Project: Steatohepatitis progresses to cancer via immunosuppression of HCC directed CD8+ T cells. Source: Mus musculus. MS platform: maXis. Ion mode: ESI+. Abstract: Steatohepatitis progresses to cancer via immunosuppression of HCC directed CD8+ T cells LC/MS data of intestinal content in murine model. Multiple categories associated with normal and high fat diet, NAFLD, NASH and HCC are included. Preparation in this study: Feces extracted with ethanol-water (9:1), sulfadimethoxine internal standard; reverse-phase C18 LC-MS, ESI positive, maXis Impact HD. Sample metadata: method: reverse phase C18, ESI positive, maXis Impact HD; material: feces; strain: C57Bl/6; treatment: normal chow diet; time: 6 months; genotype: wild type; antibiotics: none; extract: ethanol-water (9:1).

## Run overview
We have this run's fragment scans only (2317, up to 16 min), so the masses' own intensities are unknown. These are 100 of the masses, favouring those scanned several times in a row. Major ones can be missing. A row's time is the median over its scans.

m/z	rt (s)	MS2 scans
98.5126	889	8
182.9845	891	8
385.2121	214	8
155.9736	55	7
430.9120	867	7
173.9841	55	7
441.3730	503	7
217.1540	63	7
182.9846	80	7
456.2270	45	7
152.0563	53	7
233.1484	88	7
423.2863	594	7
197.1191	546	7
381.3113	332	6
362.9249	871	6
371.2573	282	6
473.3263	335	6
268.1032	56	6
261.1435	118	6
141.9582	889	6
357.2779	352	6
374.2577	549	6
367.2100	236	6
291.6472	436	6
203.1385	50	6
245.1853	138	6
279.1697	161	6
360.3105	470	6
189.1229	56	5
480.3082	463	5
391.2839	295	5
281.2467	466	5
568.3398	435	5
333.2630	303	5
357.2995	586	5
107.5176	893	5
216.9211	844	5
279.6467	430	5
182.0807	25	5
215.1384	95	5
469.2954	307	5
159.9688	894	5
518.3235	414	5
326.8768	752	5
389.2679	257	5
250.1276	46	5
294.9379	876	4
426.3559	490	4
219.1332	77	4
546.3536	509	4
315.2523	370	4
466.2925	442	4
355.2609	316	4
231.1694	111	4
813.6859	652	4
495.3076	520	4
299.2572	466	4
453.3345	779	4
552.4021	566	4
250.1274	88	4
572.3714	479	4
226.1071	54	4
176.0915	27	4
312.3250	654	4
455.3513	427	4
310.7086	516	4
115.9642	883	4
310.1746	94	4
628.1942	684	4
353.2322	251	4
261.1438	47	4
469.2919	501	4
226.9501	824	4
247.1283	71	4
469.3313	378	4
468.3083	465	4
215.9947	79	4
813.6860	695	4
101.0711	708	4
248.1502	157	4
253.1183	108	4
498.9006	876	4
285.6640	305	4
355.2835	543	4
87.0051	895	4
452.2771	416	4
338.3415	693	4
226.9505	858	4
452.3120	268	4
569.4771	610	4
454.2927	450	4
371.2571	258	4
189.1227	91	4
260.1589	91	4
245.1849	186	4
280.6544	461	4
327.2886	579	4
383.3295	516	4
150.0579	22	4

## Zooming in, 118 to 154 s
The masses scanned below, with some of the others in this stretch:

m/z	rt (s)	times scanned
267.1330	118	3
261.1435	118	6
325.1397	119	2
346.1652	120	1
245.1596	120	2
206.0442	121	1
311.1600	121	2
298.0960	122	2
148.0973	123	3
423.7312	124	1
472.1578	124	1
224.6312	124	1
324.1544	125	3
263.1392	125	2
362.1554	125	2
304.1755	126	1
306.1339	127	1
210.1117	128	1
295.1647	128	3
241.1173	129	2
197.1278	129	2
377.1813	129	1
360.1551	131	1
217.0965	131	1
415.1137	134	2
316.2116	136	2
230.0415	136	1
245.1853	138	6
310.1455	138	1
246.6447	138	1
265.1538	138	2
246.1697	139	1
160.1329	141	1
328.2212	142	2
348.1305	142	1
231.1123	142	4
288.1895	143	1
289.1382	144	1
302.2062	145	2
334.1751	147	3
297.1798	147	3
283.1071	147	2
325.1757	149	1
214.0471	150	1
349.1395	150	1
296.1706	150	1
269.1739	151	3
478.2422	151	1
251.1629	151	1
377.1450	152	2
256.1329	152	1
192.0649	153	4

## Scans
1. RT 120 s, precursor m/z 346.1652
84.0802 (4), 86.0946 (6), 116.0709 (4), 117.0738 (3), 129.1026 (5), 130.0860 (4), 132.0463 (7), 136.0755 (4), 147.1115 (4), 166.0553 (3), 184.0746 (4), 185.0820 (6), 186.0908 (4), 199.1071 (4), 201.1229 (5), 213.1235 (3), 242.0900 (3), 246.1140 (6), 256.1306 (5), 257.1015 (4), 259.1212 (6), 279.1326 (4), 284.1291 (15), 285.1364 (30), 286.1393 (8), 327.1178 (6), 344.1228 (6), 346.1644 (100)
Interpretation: Best ion formula, uncertain: C19H24NO5+. A better scan would help confirm this.

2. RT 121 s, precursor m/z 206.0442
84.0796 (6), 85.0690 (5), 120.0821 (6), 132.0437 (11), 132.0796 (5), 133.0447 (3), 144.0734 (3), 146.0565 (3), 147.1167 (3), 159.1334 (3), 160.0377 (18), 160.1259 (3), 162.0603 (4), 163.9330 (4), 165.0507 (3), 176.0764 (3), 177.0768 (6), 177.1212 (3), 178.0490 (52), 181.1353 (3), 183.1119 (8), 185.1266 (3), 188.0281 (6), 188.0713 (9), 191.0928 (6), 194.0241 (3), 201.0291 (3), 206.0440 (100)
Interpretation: Likely formula C10H7NO4 ([M+H]+, ion C10H8NO4+).

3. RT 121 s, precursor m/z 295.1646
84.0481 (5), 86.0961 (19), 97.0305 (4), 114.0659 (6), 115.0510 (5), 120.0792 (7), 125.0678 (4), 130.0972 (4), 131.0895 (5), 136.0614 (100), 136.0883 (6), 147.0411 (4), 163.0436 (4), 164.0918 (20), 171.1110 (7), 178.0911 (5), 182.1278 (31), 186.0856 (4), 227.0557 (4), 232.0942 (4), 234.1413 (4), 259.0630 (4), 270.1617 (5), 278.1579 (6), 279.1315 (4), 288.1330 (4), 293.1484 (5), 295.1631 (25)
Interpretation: Composition C15H23N2O4+; not identified further. A better scan would help confirm this.

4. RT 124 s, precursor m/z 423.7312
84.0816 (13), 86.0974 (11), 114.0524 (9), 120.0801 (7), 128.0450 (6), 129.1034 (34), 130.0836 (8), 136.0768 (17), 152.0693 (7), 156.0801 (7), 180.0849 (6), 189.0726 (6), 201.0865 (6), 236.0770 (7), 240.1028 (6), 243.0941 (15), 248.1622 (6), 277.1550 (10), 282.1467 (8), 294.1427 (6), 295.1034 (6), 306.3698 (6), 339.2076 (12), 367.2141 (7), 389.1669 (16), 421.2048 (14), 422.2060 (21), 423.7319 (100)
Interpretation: By mass alone: 156.0801 C11H10N+, 120.0801 C8H10N+, 84.0816 C5H10N+. Possible markers: 120.0801 (phenylalanine immonium), 84.0816 (lysine or pipecolate immonium). No formula scored well. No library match.

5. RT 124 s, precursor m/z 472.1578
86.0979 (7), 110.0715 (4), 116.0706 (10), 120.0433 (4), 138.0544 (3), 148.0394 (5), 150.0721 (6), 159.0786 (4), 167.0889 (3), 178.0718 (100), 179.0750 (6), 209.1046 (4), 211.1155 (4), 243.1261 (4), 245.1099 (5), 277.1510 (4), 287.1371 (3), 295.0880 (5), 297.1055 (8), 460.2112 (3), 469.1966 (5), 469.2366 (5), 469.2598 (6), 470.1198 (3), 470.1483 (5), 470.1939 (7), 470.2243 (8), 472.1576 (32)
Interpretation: Best ion formula, uncertain: C20H22N7O7+. Class: Carboxylic acids and derivatives.
Annotated peaks:
472.1576 precursor
148.0394 C8H6NO2+
120.0433 C7H6NO+
116.0706 C5H10NO2+
Candidates for C20H21N7O7 [M+H]+, with the chance of each:
10-Formyldihydrofolate, Nc1nc2c(c(=O)[nH]1)N=C(CN(C=O)c1ccc(C(=O)NC(CCC(=O)O)C(=O)O)cc1)CN2 (0.47)
other (0.53)

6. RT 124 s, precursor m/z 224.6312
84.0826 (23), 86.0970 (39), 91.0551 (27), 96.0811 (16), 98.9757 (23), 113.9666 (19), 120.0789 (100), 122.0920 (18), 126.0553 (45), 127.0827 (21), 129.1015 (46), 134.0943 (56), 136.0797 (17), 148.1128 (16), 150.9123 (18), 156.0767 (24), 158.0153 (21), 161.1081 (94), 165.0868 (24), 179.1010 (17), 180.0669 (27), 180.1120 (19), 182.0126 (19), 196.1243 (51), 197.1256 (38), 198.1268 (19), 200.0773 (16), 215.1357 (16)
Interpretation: No formula scored well. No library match.

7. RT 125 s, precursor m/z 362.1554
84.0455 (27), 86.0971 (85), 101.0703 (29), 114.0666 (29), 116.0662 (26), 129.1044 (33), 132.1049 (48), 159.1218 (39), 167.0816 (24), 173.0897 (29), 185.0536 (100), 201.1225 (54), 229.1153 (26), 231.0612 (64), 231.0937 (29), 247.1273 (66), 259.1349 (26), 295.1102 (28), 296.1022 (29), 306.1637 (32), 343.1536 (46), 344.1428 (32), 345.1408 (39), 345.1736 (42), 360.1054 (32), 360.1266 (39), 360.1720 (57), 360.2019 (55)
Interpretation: By mass alone: 101.0703 C4H9N2O+, 86.0971 C5H12N+. Possible markers: 86.0971 (leucine or isoleucine immonium). No formula scored well. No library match.

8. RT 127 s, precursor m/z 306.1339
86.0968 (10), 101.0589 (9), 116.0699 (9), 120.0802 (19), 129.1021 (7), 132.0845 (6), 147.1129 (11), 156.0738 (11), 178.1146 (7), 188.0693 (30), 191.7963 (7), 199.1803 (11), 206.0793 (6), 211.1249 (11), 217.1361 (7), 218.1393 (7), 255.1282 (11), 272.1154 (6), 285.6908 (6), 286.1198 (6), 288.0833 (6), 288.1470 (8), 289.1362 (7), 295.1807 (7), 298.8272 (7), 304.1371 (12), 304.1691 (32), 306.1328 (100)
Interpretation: By mass alone: 120.0802 C8H10N+, 116.0699 C5H10NO2+, 86.0968 C5H12N+. Possible markers: 120.0802 (phenylalanine immonium), 86.0968 (leucine or isoleucine immonium). No formula scored well. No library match.

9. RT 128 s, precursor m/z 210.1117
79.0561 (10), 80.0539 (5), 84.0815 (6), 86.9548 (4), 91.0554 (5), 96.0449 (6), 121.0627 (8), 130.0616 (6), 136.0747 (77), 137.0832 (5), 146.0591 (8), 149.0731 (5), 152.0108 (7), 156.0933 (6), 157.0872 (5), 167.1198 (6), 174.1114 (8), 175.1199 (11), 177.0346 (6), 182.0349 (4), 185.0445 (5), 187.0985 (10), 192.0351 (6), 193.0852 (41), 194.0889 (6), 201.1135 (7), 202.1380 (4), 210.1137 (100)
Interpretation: Likely formula C11H15NO3 ([M+H]+, ion C11H16NO3+).
Annotated peaks:
210.1137 precursor
193.0852 C11H13O3+
146.0591 C9H8NO+
136.0747 C8H10NO+
96.0449 C5H6NO+
84.0815 C5H10N+
Candidates for C11H15NO3 [M+H]+, with the chance of each:
Tyrosine ethyl ester, CCOC(=O)C(N)Cc1ccc(O)cc1 (0.26)
other (0.74)

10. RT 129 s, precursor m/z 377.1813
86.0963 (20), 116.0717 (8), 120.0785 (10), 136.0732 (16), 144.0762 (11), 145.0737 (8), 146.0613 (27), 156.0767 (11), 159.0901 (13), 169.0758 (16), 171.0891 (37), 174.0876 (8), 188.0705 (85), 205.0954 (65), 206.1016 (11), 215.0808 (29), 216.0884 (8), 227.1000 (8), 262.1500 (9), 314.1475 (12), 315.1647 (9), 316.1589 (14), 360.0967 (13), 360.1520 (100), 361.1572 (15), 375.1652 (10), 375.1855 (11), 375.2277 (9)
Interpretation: Likely formula C18H24N4O5 ([M+H]+, ion C18H25N4O5+).
Annotated peaks:
314.1475 C17H20N3O3+
215.0808 C12H11N2O2+
188.0705 C11H10NO2+
174.0876 C6H12N3O3+
169.0758 C11H9N2+
156.0767 C6H10N3O2+
144.0762 C5H10N3O2+
86.0963 C5H12N+

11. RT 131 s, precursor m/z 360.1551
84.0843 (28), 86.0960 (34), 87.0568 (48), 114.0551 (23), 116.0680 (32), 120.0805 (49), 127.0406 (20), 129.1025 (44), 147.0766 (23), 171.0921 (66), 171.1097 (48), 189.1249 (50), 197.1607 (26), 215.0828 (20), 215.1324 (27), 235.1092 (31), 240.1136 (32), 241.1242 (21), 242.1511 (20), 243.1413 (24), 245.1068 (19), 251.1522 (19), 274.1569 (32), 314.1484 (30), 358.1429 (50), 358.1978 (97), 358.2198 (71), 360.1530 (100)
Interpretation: Appears at about the same time as scan 10, and the two masses fit one molecule, C18H24N4O5, as [M+H]+ there and [M+H-NH3]+ here. That would make the ion C18H22N3O5+.

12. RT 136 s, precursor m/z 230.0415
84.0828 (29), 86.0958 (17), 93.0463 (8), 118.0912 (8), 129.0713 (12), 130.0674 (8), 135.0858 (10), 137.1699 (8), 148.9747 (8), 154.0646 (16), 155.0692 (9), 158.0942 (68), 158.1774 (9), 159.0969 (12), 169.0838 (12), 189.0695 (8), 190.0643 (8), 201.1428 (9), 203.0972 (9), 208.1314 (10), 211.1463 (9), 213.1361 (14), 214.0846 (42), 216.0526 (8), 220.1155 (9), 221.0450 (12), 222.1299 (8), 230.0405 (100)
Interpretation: Composition C10H9NNaO4+; not identified further. Another ion of the same compound would help confirm this. Some main peaks are unassigned, so the spectrum may be mixed.

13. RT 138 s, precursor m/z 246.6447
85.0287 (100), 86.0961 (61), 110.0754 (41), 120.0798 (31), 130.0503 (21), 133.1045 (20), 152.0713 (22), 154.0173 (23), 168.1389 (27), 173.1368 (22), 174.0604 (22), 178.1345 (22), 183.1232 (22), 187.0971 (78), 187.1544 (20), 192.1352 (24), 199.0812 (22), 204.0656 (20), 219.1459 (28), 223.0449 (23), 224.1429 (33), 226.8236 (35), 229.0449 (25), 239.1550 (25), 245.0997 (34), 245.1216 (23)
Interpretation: No formula scored well. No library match.

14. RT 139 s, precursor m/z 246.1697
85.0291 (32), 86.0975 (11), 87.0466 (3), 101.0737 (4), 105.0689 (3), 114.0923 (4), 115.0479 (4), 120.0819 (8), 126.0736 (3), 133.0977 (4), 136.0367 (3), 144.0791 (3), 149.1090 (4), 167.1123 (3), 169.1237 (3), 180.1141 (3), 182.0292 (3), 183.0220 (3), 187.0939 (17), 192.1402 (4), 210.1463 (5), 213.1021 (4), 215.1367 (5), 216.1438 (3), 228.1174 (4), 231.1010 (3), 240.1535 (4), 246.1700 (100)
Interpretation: Best ion formula, uncertain: C12H24NO4+.

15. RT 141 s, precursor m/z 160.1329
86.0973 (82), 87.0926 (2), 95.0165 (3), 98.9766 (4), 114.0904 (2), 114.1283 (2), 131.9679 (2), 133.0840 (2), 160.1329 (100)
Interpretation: Composition C8H18NO2+; not identified further.
Annotated peaks:
160.1329 precursor
86.0973 C5H12N+

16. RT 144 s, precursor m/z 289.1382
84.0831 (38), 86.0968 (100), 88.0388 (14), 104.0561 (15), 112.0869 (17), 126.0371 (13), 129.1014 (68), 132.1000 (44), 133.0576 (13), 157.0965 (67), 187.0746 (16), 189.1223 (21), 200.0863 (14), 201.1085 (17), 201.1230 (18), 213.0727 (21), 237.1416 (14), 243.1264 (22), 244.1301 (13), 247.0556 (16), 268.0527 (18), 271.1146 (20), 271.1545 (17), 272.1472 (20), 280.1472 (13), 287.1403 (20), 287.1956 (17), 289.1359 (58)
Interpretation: Precursor loses C5H8O4 to 157.0965. By mass alone: 88.0388 C3H6NO2+, 86.0968 C5H12N+. Possible markers: 86.0968 (leucine or isoleucine immonium). No formula scored well. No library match.

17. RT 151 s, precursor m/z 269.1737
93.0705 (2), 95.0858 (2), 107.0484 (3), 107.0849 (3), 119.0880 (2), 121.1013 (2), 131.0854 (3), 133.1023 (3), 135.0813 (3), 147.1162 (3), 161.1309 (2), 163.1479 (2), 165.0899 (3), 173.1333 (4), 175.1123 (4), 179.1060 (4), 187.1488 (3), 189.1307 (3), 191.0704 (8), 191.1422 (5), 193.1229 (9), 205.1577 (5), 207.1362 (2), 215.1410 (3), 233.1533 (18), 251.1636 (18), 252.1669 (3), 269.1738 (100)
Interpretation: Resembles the [M+H]+ spectrum of 14-Hydroxy-Parthenolide (C=C1C(=O)OC2C1CCC(CO)=CCCC1(C)OC21, m/z 265.1434); the precursor differs by +H4. Ion C15H25O4+, neutral C15H24O4. The formula is firmer than the structure.
Annotated peaks:
269.1738 precursor
251.1636 C15H23O3+
233.1533 C15H21O2+
205.1577 C14H21O+
193.1229 C12H17O2+
191.1422 C13H19O+
187.1488 C14H19+
175.1123 C12H15O+
173.1333 C13H17+
163.1479 C12H19+
147.1162 C11H15+
131.0854 C10H11+
121.1013 C9H13+
107.0849 C8H11+
95.0858 C7H11+
93.0705 C7H9+

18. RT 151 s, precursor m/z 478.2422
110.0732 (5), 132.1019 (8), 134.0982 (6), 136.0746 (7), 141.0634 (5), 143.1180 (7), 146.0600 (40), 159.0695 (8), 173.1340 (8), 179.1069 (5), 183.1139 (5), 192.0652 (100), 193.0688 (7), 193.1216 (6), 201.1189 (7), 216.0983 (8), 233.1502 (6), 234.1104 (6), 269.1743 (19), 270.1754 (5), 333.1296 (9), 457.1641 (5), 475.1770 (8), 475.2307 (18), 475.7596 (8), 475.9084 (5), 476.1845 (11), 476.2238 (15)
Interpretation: Best ion formula, uncertain: C25H36NO8+.
Annotated peaks:
269.1743 C15H25O4+
193.1216 C12H17O2+
192.0652 C10H10NO3+
179.1069 C11H15O2+
146.0600 C9H8NO+
136.0746 C8H10NO+
132.1019 C6H14NO2+

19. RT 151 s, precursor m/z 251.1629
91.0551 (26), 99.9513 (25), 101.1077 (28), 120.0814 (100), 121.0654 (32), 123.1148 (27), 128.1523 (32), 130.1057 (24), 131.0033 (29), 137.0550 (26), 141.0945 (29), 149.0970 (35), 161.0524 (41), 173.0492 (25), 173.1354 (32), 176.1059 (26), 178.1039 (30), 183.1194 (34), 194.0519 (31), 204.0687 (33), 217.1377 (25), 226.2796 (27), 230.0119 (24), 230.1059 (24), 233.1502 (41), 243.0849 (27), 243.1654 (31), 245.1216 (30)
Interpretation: By mass alone: 121.0654 C8H9O+, 101.1077 C5H13N2+. No formula scored well. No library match.

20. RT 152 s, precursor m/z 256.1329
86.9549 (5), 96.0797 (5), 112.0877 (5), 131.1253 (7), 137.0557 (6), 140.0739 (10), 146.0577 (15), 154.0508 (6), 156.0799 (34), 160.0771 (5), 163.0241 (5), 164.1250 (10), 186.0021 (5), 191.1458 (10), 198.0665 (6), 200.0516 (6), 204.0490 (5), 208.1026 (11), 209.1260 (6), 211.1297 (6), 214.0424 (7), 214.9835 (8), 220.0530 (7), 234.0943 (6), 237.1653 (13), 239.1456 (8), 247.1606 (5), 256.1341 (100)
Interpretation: Best ion formula, uncertain: C16H18NO2+.

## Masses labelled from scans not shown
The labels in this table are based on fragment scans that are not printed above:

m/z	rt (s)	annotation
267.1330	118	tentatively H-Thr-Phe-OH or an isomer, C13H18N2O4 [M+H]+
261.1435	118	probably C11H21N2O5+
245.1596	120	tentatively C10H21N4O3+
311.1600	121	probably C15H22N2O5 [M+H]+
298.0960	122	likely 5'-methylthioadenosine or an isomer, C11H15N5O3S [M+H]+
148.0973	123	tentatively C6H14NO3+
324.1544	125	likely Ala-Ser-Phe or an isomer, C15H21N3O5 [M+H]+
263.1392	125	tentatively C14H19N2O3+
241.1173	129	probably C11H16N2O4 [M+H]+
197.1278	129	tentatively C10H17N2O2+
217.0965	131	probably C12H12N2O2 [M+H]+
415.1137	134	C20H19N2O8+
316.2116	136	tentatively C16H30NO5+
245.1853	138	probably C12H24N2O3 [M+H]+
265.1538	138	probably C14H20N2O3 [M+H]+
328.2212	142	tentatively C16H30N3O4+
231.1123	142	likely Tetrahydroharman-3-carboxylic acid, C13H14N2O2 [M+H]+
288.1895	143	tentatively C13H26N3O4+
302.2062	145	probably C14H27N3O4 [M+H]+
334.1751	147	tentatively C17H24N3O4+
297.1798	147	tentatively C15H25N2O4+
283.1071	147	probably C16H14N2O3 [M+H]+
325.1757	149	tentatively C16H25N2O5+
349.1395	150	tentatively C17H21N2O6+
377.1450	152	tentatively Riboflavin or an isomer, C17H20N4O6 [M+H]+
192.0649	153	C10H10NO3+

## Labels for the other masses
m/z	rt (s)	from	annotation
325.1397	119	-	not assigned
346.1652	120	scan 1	tentatively C19H24NO5+
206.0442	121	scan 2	probably C10H7NO4 [M+H]+
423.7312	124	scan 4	not assigned
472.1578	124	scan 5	tentatively C20H22N7O7+
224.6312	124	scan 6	not assigned
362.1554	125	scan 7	not assigned
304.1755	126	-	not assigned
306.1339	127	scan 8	not assigned
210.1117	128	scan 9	probably C11H15NO3 [M+H]+
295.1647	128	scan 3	probably C15H23N2O4+
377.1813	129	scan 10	probably C18H24N4O5 [M+H]+
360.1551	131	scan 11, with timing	probably [M+H-NH3]+ of the molecule that gives 377.1813 (C18H24N4O5)
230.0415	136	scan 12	probably C10H9NNaO4+ (the spectrum may be mixed)
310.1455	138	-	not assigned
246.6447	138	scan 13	not assigned
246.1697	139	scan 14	tentatively C12H24NO4+
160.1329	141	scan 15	C8H18NO2+
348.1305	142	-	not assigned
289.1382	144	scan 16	not assigned
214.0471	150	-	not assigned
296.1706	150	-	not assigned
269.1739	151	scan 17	probably C15H24O4 [M+H]+
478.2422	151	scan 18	tentatively C25H36NO8+
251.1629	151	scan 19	not assigned
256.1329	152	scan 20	tentatively C16H18NO2+

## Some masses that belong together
- At 129 s, 2 masses probably come from one molecule, C18H24N4O5: 377.1813 [M+H]+ and 360.1551 [M+H-NH3]+.